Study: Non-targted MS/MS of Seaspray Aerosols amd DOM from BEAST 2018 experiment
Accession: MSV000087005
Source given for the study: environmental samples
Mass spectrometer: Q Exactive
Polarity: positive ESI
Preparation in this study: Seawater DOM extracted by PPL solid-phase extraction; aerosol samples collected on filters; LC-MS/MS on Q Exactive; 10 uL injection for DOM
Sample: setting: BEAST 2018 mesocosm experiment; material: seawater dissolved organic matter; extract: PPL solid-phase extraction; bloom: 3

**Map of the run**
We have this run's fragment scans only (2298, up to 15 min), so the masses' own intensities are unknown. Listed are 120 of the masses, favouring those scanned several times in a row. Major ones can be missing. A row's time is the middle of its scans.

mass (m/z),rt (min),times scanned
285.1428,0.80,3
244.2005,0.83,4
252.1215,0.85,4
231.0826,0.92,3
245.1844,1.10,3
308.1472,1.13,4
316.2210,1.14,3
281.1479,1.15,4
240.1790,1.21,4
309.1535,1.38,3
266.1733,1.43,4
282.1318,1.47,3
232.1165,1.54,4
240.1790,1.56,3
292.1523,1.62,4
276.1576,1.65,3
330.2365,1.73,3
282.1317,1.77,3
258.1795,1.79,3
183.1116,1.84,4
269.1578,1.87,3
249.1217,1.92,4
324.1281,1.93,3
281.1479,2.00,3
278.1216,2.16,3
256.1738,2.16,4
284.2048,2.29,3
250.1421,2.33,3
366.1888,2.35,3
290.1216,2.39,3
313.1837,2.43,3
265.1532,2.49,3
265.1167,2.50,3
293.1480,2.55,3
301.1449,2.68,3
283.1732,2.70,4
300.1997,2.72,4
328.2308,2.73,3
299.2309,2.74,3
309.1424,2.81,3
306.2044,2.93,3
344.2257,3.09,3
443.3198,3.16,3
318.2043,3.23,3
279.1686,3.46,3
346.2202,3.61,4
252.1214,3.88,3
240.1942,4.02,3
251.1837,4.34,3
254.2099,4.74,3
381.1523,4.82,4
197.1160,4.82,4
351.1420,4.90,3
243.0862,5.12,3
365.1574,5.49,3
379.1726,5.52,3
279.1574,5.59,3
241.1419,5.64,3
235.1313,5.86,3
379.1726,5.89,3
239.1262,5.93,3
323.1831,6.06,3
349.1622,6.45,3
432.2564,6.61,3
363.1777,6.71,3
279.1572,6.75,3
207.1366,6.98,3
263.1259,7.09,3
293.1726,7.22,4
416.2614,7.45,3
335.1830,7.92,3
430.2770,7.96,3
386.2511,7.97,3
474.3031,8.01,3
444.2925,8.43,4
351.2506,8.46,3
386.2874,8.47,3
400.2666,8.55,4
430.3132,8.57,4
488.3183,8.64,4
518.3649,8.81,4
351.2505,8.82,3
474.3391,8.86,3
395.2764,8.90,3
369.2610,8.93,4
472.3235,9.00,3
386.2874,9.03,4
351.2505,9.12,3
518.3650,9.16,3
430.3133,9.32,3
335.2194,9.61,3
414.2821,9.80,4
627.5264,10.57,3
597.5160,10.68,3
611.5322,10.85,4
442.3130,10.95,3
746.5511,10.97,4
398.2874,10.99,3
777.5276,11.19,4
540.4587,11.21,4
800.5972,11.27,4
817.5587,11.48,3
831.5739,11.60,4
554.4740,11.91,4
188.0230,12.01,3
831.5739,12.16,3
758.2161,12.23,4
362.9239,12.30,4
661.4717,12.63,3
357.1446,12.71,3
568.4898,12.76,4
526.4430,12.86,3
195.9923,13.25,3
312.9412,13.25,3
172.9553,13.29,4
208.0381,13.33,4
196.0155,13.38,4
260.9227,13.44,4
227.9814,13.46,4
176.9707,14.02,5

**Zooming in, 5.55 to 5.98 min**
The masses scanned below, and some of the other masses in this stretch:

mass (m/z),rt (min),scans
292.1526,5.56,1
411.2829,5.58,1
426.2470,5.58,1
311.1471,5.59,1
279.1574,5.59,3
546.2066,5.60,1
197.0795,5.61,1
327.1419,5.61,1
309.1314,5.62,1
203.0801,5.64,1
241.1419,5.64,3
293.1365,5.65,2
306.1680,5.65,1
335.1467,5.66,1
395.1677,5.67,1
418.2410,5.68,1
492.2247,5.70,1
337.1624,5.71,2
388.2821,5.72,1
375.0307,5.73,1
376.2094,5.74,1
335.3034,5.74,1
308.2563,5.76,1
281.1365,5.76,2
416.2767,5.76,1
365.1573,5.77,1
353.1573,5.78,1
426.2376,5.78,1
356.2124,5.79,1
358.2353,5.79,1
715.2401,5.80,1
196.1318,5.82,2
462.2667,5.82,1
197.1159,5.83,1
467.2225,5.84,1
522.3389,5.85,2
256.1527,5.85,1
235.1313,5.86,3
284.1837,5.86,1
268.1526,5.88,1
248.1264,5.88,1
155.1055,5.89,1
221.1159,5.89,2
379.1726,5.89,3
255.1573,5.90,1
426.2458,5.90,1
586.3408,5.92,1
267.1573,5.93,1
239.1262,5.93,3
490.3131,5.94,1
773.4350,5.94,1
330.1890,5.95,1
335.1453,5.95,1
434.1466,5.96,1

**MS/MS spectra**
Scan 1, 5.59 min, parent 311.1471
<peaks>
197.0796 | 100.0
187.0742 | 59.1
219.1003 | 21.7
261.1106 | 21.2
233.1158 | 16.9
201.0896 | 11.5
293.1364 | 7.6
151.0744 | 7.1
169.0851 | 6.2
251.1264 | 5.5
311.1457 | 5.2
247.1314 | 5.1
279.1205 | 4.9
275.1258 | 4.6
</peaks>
Tentatively COC1=C(OC)C(=O)C(CCC(C)CCC(=O)O)=C(C)C1=O or a related isomer (C16H22O6, [M+H]+).
Peak formulas, by exact mass: 311.1457 = C16H23O6+ precursor; 293.1364 = C16H21O5+ (loss of H2O); 279.1205 = C15H19O5+ (loss of CH4O); 275.1258 = C16H19O4+ (loss of 2 H2O); 261.1106 = C15H17O4+; 251.1264 = C14H19O4+ (loss of C2H4O2); 247.1314 = C15H19O3+ (loss of CH2O2 + H2O); 233.1158 = C14H17O3+ (loss of C2H6O3); 219.1003 = C13H15O3+ (loss of C3H8O3); 201.0896 = C13H13O2+; 197.0796 = C10H13O4+; 169.0851 = C9H13O3+; 151.0744 = C9H11O2+
Ranked candidates for C16H22O6 [M+H]+: 21% COC1=C(OC)C(=O)C(CCC(C)CCC(=O)O)=C(C)C1=O; 79% none of these

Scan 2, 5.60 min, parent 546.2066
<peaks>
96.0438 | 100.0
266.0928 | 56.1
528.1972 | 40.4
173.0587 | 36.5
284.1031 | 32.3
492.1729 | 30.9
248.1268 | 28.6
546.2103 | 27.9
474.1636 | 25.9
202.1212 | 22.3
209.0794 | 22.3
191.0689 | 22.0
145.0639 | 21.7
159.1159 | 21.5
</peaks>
Losses from the precursor: H2O to 528.1972. Small ions: 159.1159 C12H15+, 96.0438 C5H6NO+. Candidate ion formulas, none certain: C29H33NNaO8+ 0.47; C24H37NO11P+ 0.46.

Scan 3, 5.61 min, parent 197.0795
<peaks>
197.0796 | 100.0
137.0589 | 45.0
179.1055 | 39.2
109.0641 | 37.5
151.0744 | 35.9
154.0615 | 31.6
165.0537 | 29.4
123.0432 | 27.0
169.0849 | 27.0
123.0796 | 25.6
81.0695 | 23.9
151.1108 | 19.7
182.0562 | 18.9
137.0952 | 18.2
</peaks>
Composition C10H13O4+; not identified further.
Peak formulas, by exact mass: 197.0796 = C10H13O4+ precursor; 182.0562 = C9H10O4+•; 169.0849 = C9H13O3+ (loss of CO); 165.0537 = C9H9O3+ (loss of CH4O); 154.0615 = C8H10O3+•; 151.0744 = C9H11O2+ (loss of CH2O2); 137.0589 = C8H9O2+ (loss of C2H4O2); 123.0796 = C8H11O+ (loss of C2H2O3); 123.0432 = C7H7O2+ (loss of C3H6O2); 109.0641 = C7H9O+ (loss of C3H4O3); 81.0695 = C6H9+

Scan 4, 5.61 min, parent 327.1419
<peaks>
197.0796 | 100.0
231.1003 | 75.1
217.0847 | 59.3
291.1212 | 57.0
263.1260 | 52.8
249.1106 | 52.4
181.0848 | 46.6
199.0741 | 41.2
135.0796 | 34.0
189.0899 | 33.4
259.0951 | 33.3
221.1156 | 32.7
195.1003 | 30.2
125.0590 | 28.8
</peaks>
Likely formula C16H22O7 ([M+H]+, ion C16H23O7+).
Peak formulas, by exact mass: 291.1212 = C16H19O5+ (loss of 2 H2O); 263.1260 = C15H19O4+ (loss of CH2O2 + H2O); 259.0951 = C15H15O4+; 249.1106 = C14H17O4+ (loss of C2H6O3); 231.1003 = C14H15O3+; 221.1156 = C13H17O3+; 217.0847 = C13H13O3+; 199.0741 = C13H11O2+; 197.0796 = C10H13O4+; 195.1003 = C11H15O3+; 189.0899 = C12H13O2+; 181.0848 = C10H13O3+; 135.0796 = C9H11O+; 125.0590 = C7H9O2+
Ranked candidates for C16H22O7 [M+H]+: 13% COC1=C(OC)C(=O)C(CCC(C)(O)CCC(=O)O)=C(C)C1=O (in silico); 4% Boletunone A, COCC1=CCC2(C)C(O)C3C(C)COC(=O)C3OC2(O)C1=O; 83% none of these

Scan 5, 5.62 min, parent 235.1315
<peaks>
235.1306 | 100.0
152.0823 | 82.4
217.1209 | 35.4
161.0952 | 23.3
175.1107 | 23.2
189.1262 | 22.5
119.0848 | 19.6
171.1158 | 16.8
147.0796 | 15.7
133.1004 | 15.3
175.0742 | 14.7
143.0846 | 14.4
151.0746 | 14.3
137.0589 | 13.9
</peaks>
Likely formula C14H18O3 ([M+H]+, ion C14H19O3+).
Peak formulas, by exact mass: 235.1306 = C14H19O3+ precursor; 217.1209 = C14H17O2+ (loss of H2O); 189.1262 = C13H17O+ (loss of CH2O2); 175.1107 = C12H15O+ (loss of C2H4O2); 175.0742 = C11H11O2+ (loss of C3H8O); 171.1158 = C13H15+ (loss of CH2O2 + H2O); 161.0952 = C11H13O+ (loss of C3H6O2); 152.0823 = C9H12O2+•; 151.0746 = C9H11O2+ (loss of C5H8O); 147.0796 = C10H11O+ (loss of C4H8O2); 143.0846 = C11H11+ (loss of C3H8O3); 137.0589 = C8H9O2+ (loss of C6H10O); 133.1004 = C10H13+; 119.0848 = C9H11+

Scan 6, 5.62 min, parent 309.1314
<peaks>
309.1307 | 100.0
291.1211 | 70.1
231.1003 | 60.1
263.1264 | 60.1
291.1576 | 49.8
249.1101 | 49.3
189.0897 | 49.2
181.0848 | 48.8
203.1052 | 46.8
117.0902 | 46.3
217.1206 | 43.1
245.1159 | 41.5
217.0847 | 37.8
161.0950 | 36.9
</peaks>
Appears at about the same time as scan 4, and together they fit one molecule, C16H22O7, as [M+H]+ there and [M+H-H2O]+ here. So this ion is probably C16H21O6+.
Peak formulas, by exact mass: 309.1307 = C16H21O6+ precursor; 291.1211 = C16H19O5+ (loss of H2O); 263.1264 = C15H19O4+ (loss of CH2O2); 249.1101 = C14H17O4+ (loss of C2H4O2); 245.1159 = C15H17O3+ (loss of CH2O2 + H2O); 231.1003 = C14H15O3+ (loss of C2H6O3); 217.1206 = C14H17O2+ (loss of C2H4O4); 217.0847 = C13H13O3+ (loss of C3H8O3); 203.1052 = C13H15O2+; 189.0897 = C12H13O2+; 181.0848 = C10H13O3+; 161.0950 = C11H13O+; 117.0902 = C6H13O2+

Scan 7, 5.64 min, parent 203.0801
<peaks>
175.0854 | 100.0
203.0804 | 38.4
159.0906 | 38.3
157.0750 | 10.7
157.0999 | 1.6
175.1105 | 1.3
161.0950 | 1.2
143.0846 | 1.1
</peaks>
Likely formula C11H10N2O2 ([M+H]+, ion C11H11N2O2+).
Peak formulas, by exact mass: 203.0804 = C11H11N2O2+ precursor; 175.0854 = C10H11N2O+ (loss of CO); 159.0906 = C10H11N2+ (loss of CO2); 157.0750 = C10H9N2+ (loss of CH2O2)
Ranked candidates for C11H10N2O2 [M+H]+: 29% 6,7-dimethylquinoxaline-2-carboxylic acid, Cc1cc2ncc(C(=O)O)nc2cc1C; 71% none of these

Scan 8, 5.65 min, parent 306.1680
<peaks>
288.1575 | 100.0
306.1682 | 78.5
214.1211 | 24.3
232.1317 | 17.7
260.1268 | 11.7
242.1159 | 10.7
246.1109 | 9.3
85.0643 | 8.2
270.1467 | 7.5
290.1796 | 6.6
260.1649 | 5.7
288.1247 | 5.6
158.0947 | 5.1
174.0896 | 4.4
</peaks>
Composition C17H24NO4+; not identified further.
Peak formulas, by exact mass: 306.1682 = C17H24NO4+ precursor; 288.1575 = C17H22NO3+ (loss of H2O); 270.1467 = C17H20NO2+ (loss of 2 H2O); 260.1268 = C15H18NO3+ (loss of C2H6O); 246.1109 = C14H16NO3+ (loss of C3H8O); 242.1159 = C15H16NO2+; 232.1317 = C14H18NO2+ (loss of C3H6O2); 214.1211 = C14H16NO+ (loss of C3H8O3); 174.0896 = C11H12NO+; 158.0947 = C11H12N+; 85.0643 = C5H9O+
Ranked candidates for C17H23NO4 [M+H]+: 16% CCC1C2OC(=O)C(C)C2C2=CC(=O)N3CCCCC1C23O; 7% CCC1C2OC(=O)C(C)C2C23CCN4CCC=CC1(O2)C43O (in silico); 6% CC1=CC(C2CCC3C4C(CCCN23)OC(=O)C4C)OC1=O; 6% CCC1C2=C3N(CCCC2)C(=O)CC3(O)C2C(C)C(=O)OC12; 65% none of these

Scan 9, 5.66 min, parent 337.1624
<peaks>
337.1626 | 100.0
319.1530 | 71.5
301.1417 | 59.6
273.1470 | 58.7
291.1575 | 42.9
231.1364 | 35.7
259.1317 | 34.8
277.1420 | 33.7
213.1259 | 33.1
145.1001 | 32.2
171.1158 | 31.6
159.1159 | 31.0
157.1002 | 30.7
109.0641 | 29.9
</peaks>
Composition C18H25O6+; not identified further.
Peak formulas, by exact mass: 337.1626 = C18H25O6+ precursor; 301.1417 = C18H21O4+ (loss of 2 H2O); 291.1575 = C17H23O4+ (loss of CH2O2); 277.1420 = C16H21O4+ (loss of C2H4O2); 273.1470 = C17H21O3+ (loss of CH2O2 + H2O); 259.1317 = C16H19O3+ (loss of C2H6O3); 231.1364 = C15H19O2+; 213.1259 = C15H17O+; 171.1158 = C13H15+; 159.1159 = C12H15+; 157.1002 = C12H13+; 145.1001 = C11H13+; 109.0641 = C7H9O+

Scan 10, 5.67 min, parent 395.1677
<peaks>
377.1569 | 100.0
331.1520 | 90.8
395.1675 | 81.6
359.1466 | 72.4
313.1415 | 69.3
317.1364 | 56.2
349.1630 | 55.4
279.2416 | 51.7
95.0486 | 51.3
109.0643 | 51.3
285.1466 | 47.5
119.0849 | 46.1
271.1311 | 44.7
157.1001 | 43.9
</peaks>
Likely formula C20H26O8 ([M+H]+, ion C20H27O8+).
Peak formulas, by exact mass: 395.1675 = C20H27O8+ precursor; 377.1569 = C20H25O7+ (loss of H2O); 359.1466 = C20H23O6+ (loss of 2 H2O); 349.1630 = C19H25O6+ (loss of CH2O2); 331.1520 = C19H23O5+ (loss of CH2O2 + H2O); 317.1364 = C18H21O5+ (loss of C2H6O3); 313.1415 = C19H21O4+; 285.1466 = C18H21O3+; 271.1311 = C17H19O3+; 157.1001 = C12H13+; 119.0849 = C9H11+; 109.0643 = C7H9O+; 95.0486 = C6H7O+
Ranked candidates for C20H26O8 [M+H]+: 6% CC1COC2C(O)C34C5CC(C(C)(C)C)C36CC(=O)OC6OC4(C(=O)O5)C12O; 4% CC1COC2CC34C5CC(C(C)(C)C)C36C(OC(=O)C6O)OC4(C(=O)O5)C12O; 90% none of these

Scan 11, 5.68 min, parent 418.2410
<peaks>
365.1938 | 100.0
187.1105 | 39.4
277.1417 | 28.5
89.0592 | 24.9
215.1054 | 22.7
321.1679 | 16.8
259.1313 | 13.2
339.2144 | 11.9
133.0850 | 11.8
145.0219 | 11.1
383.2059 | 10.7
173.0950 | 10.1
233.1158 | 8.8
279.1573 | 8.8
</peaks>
Best ion formula, uncertain: C20H36NO8+.
Peak formulas, by exact mass: 365.1938 = C20H29O6+ (loss of 2 H2O + NH3); 339.2144 = C19H31O5+ (loss of CH5NO3); 321.1679 = C18H25O5+; 215.1054 = C14H15O2+; 187.1105 = C13H15O+; 173.0950 = C12H13O+; 133.0850 = C6H13O3+; 89.0592 = C4H9O2+

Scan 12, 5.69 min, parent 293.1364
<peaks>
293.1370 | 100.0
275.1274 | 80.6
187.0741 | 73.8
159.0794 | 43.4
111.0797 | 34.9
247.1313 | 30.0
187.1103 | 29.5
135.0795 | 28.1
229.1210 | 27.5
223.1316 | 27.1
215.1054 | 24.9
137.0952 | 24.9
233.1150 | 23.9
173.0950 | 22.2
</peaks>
Elutes with scan 1, and together they fit one molecule, C16H22O6, as [M+H]+ there and [M+H-H2O]+ here. That would make the ion C16H21O5+.
Peak formulas, by exact mass: 293.1370 = C16H21O5+ precursor; 247.1313 = C15H19O3+ (loss of CH2O2); 233.1150 = C14H17O3+ (loss of C2H4O2); 229.1210 = C15H17O2+ (loss of CH2O2 + H2O); 223.1316 = C13H19O3+ (loss of C3H2O2); 215.1054 = C14H15O2+ (loss of C2H6O3); 187.1103 = C13H15O+; 187.0741 = C12H11O2+; 173.0950 = C12H13O+; 159.0794 = C11H11O+; 137.0952 = C9H13O+; 135.0795 = C9H11O+; 111.0797 = C7H11O+

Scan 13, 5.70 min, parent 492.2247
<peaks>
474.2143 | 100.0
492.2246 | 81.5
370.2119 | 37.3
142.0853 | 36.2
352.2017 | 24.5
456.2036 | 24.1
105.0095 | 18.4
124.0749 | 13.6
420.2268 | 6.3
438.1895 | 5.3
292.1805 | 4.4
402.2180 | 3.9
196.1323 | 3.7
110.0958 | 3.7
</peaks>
Losses from the precursor: H2O to 474.2143, 2 H2O to 456.2036. Small ions: 142.0853 C7H12NO2+, 124.0749 C7H10NO+.

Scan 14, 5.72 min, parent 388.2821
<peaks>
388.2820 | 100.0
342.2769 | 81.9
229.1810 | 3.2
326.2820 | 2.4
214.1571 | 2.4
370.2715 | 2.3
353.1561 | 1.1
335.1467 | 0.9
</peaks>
Composition C24H38NO3+; not identified further.
Peak formulas, by exact mass: 388.2820 = C24H38NO3+ precursor; 342.2769 = C23H36NO+ (loss of CH2O2)

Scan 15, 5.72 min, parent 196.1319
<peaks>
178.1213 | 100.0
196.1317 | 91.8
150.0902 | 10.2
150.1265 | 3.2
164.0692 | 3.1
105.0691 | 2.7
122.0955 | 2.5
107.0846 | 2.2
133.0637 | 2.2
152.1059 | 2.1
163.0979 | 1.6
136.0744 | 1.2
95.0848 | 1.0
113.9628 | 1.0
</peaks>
Composition C11H18NO2+; not identified further.
Peak formulas, by exact mass: 196.1317 = C11H18NO2+ precursor; 178.1213 = C11H16NO+ (loss of H2O); 150.0902 = C9H12NO+ (loss of C2H6O)

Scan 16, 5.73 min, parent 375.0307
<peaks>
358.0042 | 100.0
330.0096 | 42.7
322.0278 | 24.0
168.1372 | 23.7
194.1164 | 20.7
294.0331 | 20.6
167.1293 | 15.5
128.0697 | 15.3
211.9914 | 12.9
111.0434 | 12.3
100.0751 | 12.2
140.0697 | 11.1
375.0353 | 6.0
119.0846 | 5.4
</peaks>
Losses from the precursor: NH3 to 358.0042, CH3NO to 330.0096. Small ions: 168.1372 C10H18NO+, 140.0697 C7H10NO2+, 128.0697 C6H10NO2+, 119.0846 C9H11+, 111.0434 C6H7O2+, 100.0751 C5H10NO+. Candidate ion formulas, none certain: C11H12N4O9P+ 0.50; C15H17Cl2N2O3S+ 0.47.

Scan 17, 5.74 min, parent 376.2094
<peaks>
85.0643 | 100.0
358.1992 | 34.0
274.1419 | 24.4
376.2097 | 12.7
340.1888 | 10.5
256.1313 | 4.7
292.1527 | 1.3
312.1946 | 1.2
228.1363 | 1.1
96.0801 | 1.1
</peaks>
Composition C21H30NO5+; not identified further.
Peak formulas, by exact mass: 376.2097 = C21H30NO5+ precursor; 358.1992 = C21H28NO4+ (loss of H2O); 340.1888 = C21H26NO3+ (loss of 2 H2O); 274.1419 = C16H20NO3+; 256.1313 = C16H18NO2+; 85.0643 = C5H9O+

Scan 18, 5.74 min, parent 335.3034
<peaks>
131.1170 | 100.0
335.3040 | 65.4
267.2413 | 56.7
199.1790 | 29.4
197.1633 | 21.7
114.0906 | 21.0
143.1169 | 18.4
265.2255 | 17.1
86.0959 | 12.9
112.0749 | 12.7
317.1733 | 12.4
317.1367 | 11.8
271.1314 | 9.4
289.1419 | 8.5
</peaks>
Likely formula C21H38N2O ([M+H]+, ion C21H39N2O+).
Peak formulas, by exact mass: 335.3040 = C21H39N2O+ precursor; 267.2413 = C16H31N2O+ (loss of C5H8); 265.2255 = C16H29N2O+ (loss of C5H10); 199.1790 = C11H23N2O+; 197.1633 = C11H21N2O+; 143.1169 = C7H15N2O+; 131.1170 = C6H15N2O+; 114.0906 = C6H12NO+; 112.0749 = C6H10NO+; 86.0959 = C5H12N+
Ranked candidates for C21H38N2O [M+H]+: 15% CC(=O)NCCCCN(CC=C(C)C)CC=C(C)CCC=C(C)C (in silico); 85% none of these

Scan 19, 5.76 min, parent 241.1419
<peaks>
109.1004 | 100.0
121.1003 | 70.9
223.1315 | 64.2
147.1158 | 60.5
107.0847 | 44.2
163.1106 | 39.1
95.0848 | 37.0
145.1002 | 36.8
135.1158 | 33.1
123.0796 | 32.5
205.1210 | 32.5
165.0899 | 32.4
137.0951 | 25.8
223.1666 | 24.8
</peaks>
Composition C13H21O4+; not identified further.
Peak formulas, by exact mass: 223.1315 = C13H19O3+ (loss of H2O); 205.1210 = C13H17O2+ (loss of 2 H2O); 165.0899 = C10H13O2+ (loss of C3H8O2); 163.1106 = C11H15O+ (loss of C2H6O3); 147.1158 = C11H15+ (loss of C2H6O4); 145.1002 = C11H13+; 137.0951 = C9H13O+; 135.1158 = C10H15+; 123.0796 = C8H11O+; 121.1003 = C9H13+; 109.1004 = C8H13+; 107.0847 = C8H11+; 95.0848 = C7H11+

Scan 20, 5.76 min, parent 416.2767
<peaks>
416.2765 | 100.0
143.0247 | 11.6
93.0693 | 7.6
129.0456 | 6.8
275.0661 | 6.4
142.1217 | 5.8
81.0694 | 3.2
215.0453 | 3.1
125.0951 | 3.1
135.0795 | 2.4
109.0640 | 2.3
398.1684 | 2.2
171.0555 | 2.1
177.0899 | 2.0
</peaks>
Likely formula C25H37NO4 ([M+H]+, ion C25H38NO4+).
Peak formulas, by exact mass: 416.2765 = C25H38NO4+ precursor; 177.0899 = C11H13O2+; 142.1217 = C8H16NO+; 135.0795 = C9H11O+; 125.0951 = C8H13O+; 109.0640 = C7H9O+; 93.0693 = C7H9+; 81.0694 = C6H9+

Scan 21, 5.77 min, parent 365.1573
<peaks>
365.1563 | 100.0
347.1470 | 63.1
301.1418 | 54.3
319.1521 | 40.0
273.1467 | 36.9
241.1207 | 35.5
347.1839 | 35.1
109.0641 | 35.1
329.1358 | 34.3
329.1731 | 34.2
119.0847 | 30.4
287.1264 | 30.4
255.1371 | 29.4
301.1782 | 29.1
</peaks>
Likely formula C19H24O7 ([M+H]+, ion C19H25O7+).
Peak formulas, by exact mass: 365.1563 = C19H25O7+ precursor; 347.1470 = C19H23O6+ (loss of H2O); 329.1358 = C19H21O5+ (loss of 2 H2O); 319.1521 = C18H23O5+ (loss of CH2O2); 301.1418 = C18H21O4+ (loss of CH2O2 + H2O); 287.1264 = C17H19O4+ (loss of C2H6O3); 273.1467 = C17H21O3+ (loss of C2H4O4); 255.1371 = C17H19O2+; 241.1207 = C16H17O2+; 119.0847 = C9H11+; 109.0641 = C7H9O+

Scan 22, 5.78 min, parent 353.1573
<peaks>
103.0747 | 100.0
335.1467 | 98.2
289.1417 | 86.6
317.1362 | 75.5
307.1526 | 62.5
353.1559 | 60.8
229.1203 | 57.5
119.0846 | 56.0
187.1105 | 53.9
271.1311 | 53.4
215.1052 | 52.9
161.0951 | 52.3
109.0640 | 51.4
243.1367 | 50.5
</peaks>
Likely formula C18H24O7 ([M+H]+, ion C18H25O7+).
Peak formulas, by exact mass: 353.1559 = C18H25O7+ precursor; 335.1467 = C18H23O6+ (loss of H2O); 317.1362 = C18H21O5+ (loss of 2 H2O); 307.1526 = C17H23O5+ (loss of CH2O2); 289.1417 = C17H21O4+ (loss of CH2O2 + H2O); 271.1311 = C17H19O3+; 243.1367 = C16H19O2+; 229.1203 = C15H17O2+; 215.1052 = C14H15O2+; 187.1105 = C13H15O+; 161.0951 = C11H13O+; 119.0846 = C9H11+; 109.0640 = C7H9O+; 103.0747 = C5H11O2+

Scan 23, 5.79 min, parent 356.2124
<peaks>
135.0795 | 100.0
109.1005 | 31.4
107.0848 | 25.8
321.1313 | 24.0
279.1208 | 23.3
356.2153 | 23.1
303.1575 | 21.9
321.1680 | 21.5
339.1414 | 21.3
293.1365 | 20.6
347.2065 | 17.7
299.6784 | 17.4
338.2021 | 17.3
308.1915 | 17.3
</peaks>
Losses from the precursor: H2O to 338.2021. Small ions: 135.0795 C9H11O+, 109.1005 C8H13+, 107.0848 C8H11+.

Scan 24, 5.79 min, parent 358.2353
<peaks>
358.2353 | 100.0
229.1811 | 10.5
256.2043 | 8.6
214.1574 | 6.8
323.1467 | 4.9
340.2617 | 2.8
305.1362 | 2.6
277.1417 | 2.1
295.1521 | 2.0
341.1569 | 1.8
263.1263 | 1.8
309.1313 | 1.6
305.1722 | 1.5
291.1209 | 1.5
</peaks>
Best ion formula, uncertain: C22H32NO3+.
Peak formulas, by exact mass: 358.2353 = C22H32NO3+ precursor; 256.2043 = C18H26N+; 229.1811 = C16H23N+•; 214.1574 = C15H20N+

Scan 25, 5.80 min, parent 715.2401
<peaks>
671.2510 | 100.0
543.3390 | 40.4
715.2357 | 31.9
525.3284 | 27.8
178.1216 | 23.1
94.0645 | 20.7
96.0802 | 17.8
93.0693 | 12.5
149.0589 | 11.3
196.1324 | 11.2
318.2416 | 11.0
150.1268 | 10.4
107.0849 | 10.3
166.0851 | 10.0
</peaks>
Losses from the precursor: CO2 to 671.2510. Small ions: 166.0851 C9H12NO2+, 150.1268 C10H16N+, 107.0849 C8H11+, 96.0802 C6H10N+, 94.0645 C6H8N+, 93.0693 C7H9+.

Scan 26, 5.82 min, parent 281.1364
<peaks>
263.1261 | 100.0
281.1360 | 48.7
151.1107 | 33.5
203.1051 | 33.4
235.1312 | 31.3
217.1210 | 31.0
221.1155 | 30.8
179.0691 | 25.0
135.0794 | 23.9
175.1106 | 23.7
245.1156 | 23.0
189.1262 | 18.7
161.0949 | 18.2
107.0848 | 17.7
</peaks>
Likely formula C15H20O5 ([M+H]+, ion C15H21O5+).
Peak formulas, by exact mass: 281.1360 = C15H21O5+ precursor; 263.1261 = C15H19O4+ (loss of H2O); 245.1156 = C15H17O3+ (loss of 2 H2O); 235.1312 = C14H19O3+ (loss of CH2O2); 221.1155 = C13H17O3+ (loss of C2H4O2); 217.1210 = C14H17O2+ (loss of CH2O2 + H2O); 203.1051 = C13H15O2+ (loss of C2H6O3); 189.1262 = C13H17O+ (loss of C2H4O4); 179.0691 = C10H11O3+; 175.1106 = C12H15O+; 161.0949 = C11H13O+; 151.1107 = C10H15O+; 135.0794 = C9H11O+; 107.0848 = C8H11+

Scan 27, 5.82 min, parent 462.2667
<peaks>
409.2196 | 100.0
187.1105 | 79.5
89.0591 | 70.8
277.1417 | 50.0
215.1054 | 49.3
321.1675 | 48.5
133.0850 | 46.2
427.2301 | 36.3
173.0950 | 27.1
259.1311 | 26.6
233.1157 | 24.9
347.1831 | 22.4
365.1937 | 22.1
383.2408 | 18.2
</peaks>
Best ion formula, uncertain: C22H40NO9+.
Peak formulas, by exact mass: 427.2301 = C22H35O8+ (loss of H2O + NH3); 409.2196 = C22H33O7+ (loss of 2 H2O + NH3); 383.2408 = C21H35O6+ (loss of CH5NO3); 365.1937 = C20H29O6+; 347.1831 = C20H27O5+; 233.1157 = C14H17O3+; 215.1054 = C14H15O2+; 187.1105 = C13H15O+; 173.0950 = C12H13O+; 133.0850 = C6H13O3+; 89.0591 = C4H9O2+

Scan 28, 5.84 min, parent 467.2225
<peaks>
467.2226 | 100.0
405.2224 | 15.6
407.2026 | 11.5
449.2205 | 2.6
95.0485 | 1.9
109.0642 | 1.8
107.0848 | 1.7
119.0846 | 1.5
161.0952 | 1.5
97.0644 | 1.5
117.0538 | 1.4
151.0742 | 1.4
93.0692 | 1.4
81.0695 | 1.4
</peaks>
Level 4: C23H29F3N4O3 | [M+H]+.
Peak formulas, by exact mass: 467.2226 = C23H30F3N4O3+ precursor; 407.2026 = C21H26F3N4O+ (loss of C2H4O2); 405.2224 = C22H28F3N4+ (loss of CH2O3); 151.0742 = C9H11O2+; 119.0846 = C9H11+; 117.0538 = C5H9O3+; 107.0848 = C8H11+; 97.0644 = C6H9O+; 95.0485 = C6H7O+; 93.0692 = C7H9+; 81.0695 = C6H9+

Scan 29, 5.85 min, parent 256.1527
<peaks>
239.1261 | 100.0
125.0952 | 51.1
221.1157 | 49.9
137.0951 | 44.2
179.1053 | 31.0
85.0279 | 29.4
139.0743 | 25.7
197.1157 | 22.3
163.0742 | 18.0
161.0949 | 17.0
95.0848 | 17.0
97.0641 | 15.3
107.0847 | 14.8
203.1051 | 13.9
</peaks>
Likely formula C13H18O4 ([M+NH4]+, ion C13H22NO4+).
Peak formulas, by exact mass: 239.1261 = C13H19O4+ (loss of NH3); 221.1157 = C13H17O3+ (loss of H2O + NH3); 203.1051 = C13H15O2+ (loss of 2 H2O + NH3); 197.1157 = C11H17O3+ (loss of C2H5NO); 179.1053 = C11H15O2+ (loss of C2H7NO2); 163.0742 = C10H11O2+; 161.0949 = C11H13O+; 139.0743 = C8H11O2+; 137.0951 = C9H13O+; 125.0952 = C8H13O+; 107.0847 = C8H11+; 97.0641 = C6H9O+; 95.0848 = C7H11+; 85.0279 = C4H5O2+

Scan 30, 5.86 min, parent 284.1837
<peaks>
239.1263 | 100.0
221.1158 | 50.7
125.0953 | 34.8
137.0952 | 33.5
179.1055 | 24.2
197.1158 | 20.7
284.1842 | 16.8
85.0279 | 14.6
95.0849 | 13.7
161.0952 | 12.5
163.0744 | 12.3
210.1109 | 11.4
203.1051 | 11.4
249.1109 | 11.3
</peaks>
Best ion formula, uncertain: C15H26NO4+. This ion alone may not settle the call.
Peak formulas, by exact mass: 284.1842 = C15H26NO4+ precursor; 239.1263 = C13H19O4+ (loss of C2H7N); 221.1158 = C13H17O3+; 210.1109 = C11H16NO3+ (loss of C4H10O); 203.1051 = C13H15O2+; 197.1158 = C11H17O3+ (loss of C4H9NO); 179.1055 = C11H15O2+; 137.0952 = C9H13O+; 125.0953 = C8H13O+; 95.0849 = C7H11+; 85.0279 = C4H5O2+

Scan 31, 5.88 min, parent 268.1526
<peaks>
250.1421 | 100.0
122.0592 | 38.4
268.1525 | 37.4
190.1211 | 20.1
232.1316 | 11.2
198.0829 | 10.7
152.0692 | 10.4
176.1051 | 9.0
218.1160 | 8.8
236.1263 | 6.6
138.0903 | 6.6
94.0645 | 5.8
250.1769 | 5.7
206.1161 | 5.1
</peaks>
Likely formula C14H21NO4 ([M+H]+, ion C14H22NO4+).
Peak formulas, by exact mass: 268.1525 = C14H22NO4+ precursor; 250.1421 = C14H20NO3+ (loss of H2O); 236.1263 = C13H18NO3+ (loss of CH4O); 232.1316 = C14H18NO2+ (loss of 2 H2O); 218.1160 = C13H16NO2+; 206.1161 = C12H16NO2+ (loss of C2H6O2); 190.1211 = C12H16NO+ (loss of C2H6O3); 176.1051 = C11H14NO+ (loss of C3H8O3); 152.0692 = C8H10NO2+; 138.0903 = C8H12NO+; 122.0592 = C7H8NO+; 94.0645 = C6H8N+

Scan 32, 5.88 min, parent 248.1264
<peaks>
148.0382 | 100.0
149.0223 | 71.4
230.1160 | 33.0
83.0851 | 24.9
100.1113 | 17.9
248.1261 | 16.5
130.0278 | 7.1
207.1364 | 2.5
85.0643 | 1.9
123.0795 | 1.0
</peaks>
[M+H]+ of C14H17NO3, probably 2-(cyclohexylcarbamoyl)benzoic acid, O=C(O)c1ccccc1C(=O)NC1CCCCC1. Class: Benzene and substituted derivatives.
Peak formulas, by exact mass: 248.1261 = C14H18NO3+ precursor; 230.1160 = C14H16NO2+ (loss of H2O); 149.0223 = C8H5O3+ (piece *C(=O)c1ccccc1C(=O)O); 148.0382 = C8H6NO2+; 100.1113 = C6H14N+ (piece *NC1CCCCC1); 83.0851 = C6H11+ (piece *C1CCCCC1)
Ranked candidates for C14H17NO3 [M+H]+: 76% 2-(cyclohexylcarbamoyl)benzoic acid, O=C(O)c1ccccc1C(=O)NC1CCCCC1; 24% none of these

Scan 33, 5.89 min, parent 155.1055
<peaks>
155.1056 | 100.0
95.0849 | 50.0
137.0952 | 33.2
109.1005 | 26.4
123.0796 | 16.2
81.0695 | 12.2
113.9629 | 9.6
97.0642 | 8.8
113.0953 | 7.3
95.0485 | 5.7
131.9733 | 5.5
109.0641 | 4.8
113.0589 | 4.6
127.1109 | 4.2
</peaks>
Composition C9H15O2+; not identified further. Class: Lactones.
Peak formulas, by exact mass: 155.1056 = C9H15O2+ precursor; 137.0952 = C9H13O+ (loss of H2O); 127.1109 = C8H15O+ (loss of CO); 123.0796 = C8H11O+ (loss of CH4O); 113.0953 = C7H13O+ (loss of C2H2O); 113.0589 = C6H9O2+ (loss of C3H6); 109.1005 = C8H13+ (loss of CH2O2); 109.0641 = C7H9O+ (loss of C2H6O); 97.0642 = C6H9O+ (loss of C3H6O); 95.0849 = C7H11+ (loss of C2H4O2); 95.0485 = C6H7O+ (loss of C3H8O); 81.0695 = C6H9+ (loss of C3H6O2)

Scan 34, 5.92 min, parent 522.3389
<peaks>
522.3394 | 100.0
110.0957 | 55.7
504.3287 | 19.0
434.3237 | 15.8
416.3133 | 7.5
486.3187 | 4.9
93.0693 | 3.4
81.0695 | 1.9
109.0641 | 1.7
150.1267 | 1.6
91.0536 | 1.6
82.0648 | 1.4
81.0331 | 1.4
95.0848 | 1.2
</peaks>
Composition C29H48NO7+; not identified further.
Peak formulas, by exact mass: 522.3394 = C29H48NO7+ precursor; 504.3287 = C29H46NO6+ (loss of H2O); 486.3187 = C29H44NO5+ (loss of 2 H2O); 434.3237 = C26H44NO4+ (loss of C3H4O3); 416.3133 = C26H42NO3+; 110.0957 = C7H12N+; 93.0693 = C7H9+

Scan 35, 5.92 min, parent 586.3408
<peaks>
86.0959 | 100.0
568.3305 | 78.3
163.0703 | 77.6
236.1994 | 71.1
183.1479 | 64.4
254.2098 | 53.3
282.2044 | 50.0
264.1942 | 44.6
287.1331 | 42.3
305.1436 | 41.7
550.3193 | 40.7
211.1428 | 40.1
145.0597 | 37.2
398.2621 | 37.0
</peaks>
Likely formula C27H47N5O9 ([M+H]+, ion C27H48N5O9+). Class: Peptidomimetics.
Peak formulas, by exact mass: 568.3305 = C27H46N5O8+ (loss of H2O); 550.3193 = C27H44N5O7+ (loss of 2 H2O); 398.2621 = C20H36N3O5+; 305.1436 = C11H21N4O6+; 287.1331 = C11H19N4O5+; 282.2044 = C16H28NO3+; 264.1942 = C16H26NO2+; 254.2098 = C15H28NO2+; 236.1994 = C15H26NO+; 211.1428 = C11H19N2O2+; 183.1479 = C10H19N2O+; 163.0703 = C5H11N2O4+; 145.0597 = C5H9N2O3+; 86.0959 = C5H12N+

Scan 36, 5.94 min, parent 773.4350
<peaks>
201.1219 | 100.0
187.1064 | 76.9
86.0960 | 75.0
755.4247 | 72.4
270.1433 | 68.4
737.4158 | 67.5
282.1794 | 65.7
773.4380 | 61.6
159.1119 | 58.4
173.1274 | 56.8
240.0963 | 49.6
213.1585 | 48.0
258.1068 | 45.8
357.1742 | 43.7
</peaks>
Likely formula C34H60N8O12 ([M+H]+, ion C34H61N8O12+). Class: Carboxylic acids and derivatives.
Peak formulas, by exact mass: 773.4380 = C34H61N8O12+ precursor; 755.4247 = C34H59N8O11+ (loss of H2O); 737.4158 = C34H57N8O10+ (loss of 2 H2O); 282.1794 = C14H24N3O3+; 270.1433 = C12H20N3O4+; 258.1068 = C10H16N3O5+; 240.0963 = C10H14N3O4+; 213.1585 = C11H21N2O2+; 201.1219 = C9H17N2O3+; 187.1064 = C8H15N2O3+; 173.1274 = C8H17N2O2+; 159.1119 = C7H15N2O2+; 86.0960 = C5H12N+

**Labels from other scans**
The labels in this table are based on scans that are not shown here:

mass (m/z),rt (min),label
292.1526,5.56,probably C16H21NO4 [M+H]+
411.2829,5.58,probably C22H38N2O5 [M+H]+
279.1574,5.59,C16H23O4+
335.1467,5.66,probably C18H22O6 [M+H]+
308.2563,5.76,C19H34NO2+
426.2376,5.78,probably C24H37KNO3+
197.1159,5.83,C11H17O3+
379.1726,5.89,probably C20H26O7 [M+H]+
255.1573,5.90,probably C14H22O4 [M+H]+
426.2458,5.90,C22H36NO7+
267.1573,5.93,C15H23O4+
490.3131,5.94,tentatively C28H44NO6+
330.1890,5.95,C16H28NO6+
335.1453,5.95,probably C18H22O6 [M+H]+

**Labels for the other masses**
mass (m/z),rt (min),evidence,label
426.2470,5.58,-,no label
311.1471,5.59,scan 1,"tentatively COC1=C(OC)C(=O)C(CCC(C)CCC(=O)O)=C(C)C1=O or an isomer, C16H22O6 [M+H]+"
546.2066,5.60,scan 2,no label
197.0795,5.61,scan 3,C10H13O4+
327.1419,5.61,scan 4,probably C16H22O7 [M+H]+
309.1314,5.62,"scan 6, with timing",probably [M+H-H2O]+ of the molecule that gives 327.1419 (C16H22O7)
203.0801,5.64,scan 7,probably C11H10N2O2 [M+H]+
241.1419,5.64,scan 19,C13H21O4+
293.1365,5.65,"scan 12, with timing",probably [M+H-H2O]+ of the molecule that gives 311.1471 (tentatively COC1=C(OC)C(=O)C(CCC(C)CCC(=O)O)=C(C)C1=O or an isomer)
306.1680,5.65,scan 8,C17H24NO4+
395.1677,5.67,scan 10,probably C20H26O8 [M+H]+
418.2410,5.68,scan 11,tentatively C20H36NO8+
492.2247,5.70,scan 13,no label
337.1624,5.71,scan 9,C18H25O6+
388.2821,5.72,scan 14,C24H38NO3+
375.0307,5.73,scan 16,no label
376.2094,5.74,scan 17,C21H30NO5+
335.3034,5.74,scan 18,probably C21H38N2O [M+H]+
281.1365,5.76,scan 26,probably C15H20O5 [M+H]+
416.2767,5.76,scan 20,probably C25H37NO4 [M+H]+
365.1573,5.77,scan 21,probably C19H24O7 [M+H]+
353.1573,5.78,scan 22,probably C18H24O7 [M+H]+
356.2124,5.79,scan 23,no label
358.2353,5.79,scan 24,tentatively C22H32NO3+
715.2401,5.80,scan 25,no label
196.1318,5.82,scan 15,C11H18NO2+
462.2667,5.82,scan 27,tentatively C22H40NO9+
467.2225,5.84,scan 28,probably C23H29F3N4O3 [M+H]+
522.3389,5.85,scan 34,C29H48NO7+
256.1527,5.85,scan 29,probably C13H18O4 [M+NH4]+
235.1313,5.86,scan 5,probably C14H18O3 [M+H]+
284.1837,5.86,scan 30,tentatively C15H26NO4+
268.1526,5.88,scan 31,probably C14H21NO4 [M+H]+
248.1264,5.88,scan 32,"likely 2-(cyclohexylcarbamoyl)benzoic acid, C14H17NO3 [M+H]+"
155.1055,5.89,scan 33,C9H15O2+
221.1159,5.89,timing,probably [M+H-H2O]+ of the molecule that gives 256.1527 (C13H18O4)
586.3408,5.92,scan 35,probably C27H47N5O9 [M+H]+
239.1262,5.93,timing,probably [M+H]+ of the molecule that gives 256.1527 (C13H18O4)
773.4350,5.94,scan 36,probably C34H60N8O12 [M+H]+
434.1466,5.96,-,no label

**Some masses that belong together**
- At 5.59 min, 2 masses probably come from one molecule, tentatively COC1=C(OC)C(=O)C(CCC(C)CCC(=O)O)=C(C)C1=O or an isomer (C16H22O6): 311.1471 [M+H]+ and 293.1365 [M+H-H2O]+.
- At 5.61 min, 2 masses probably come from one molecule, C16H22O7: 327.1419 [M+H]+ and 309.1314 [M+H-H2O]+.
- At 5.85 min, 3 masses probably come from one molecule, C13H18O4: 256.1527 [M+NH4]+, 239.1262 [M+H]+ and 221.1159 [M+H-H2O]+.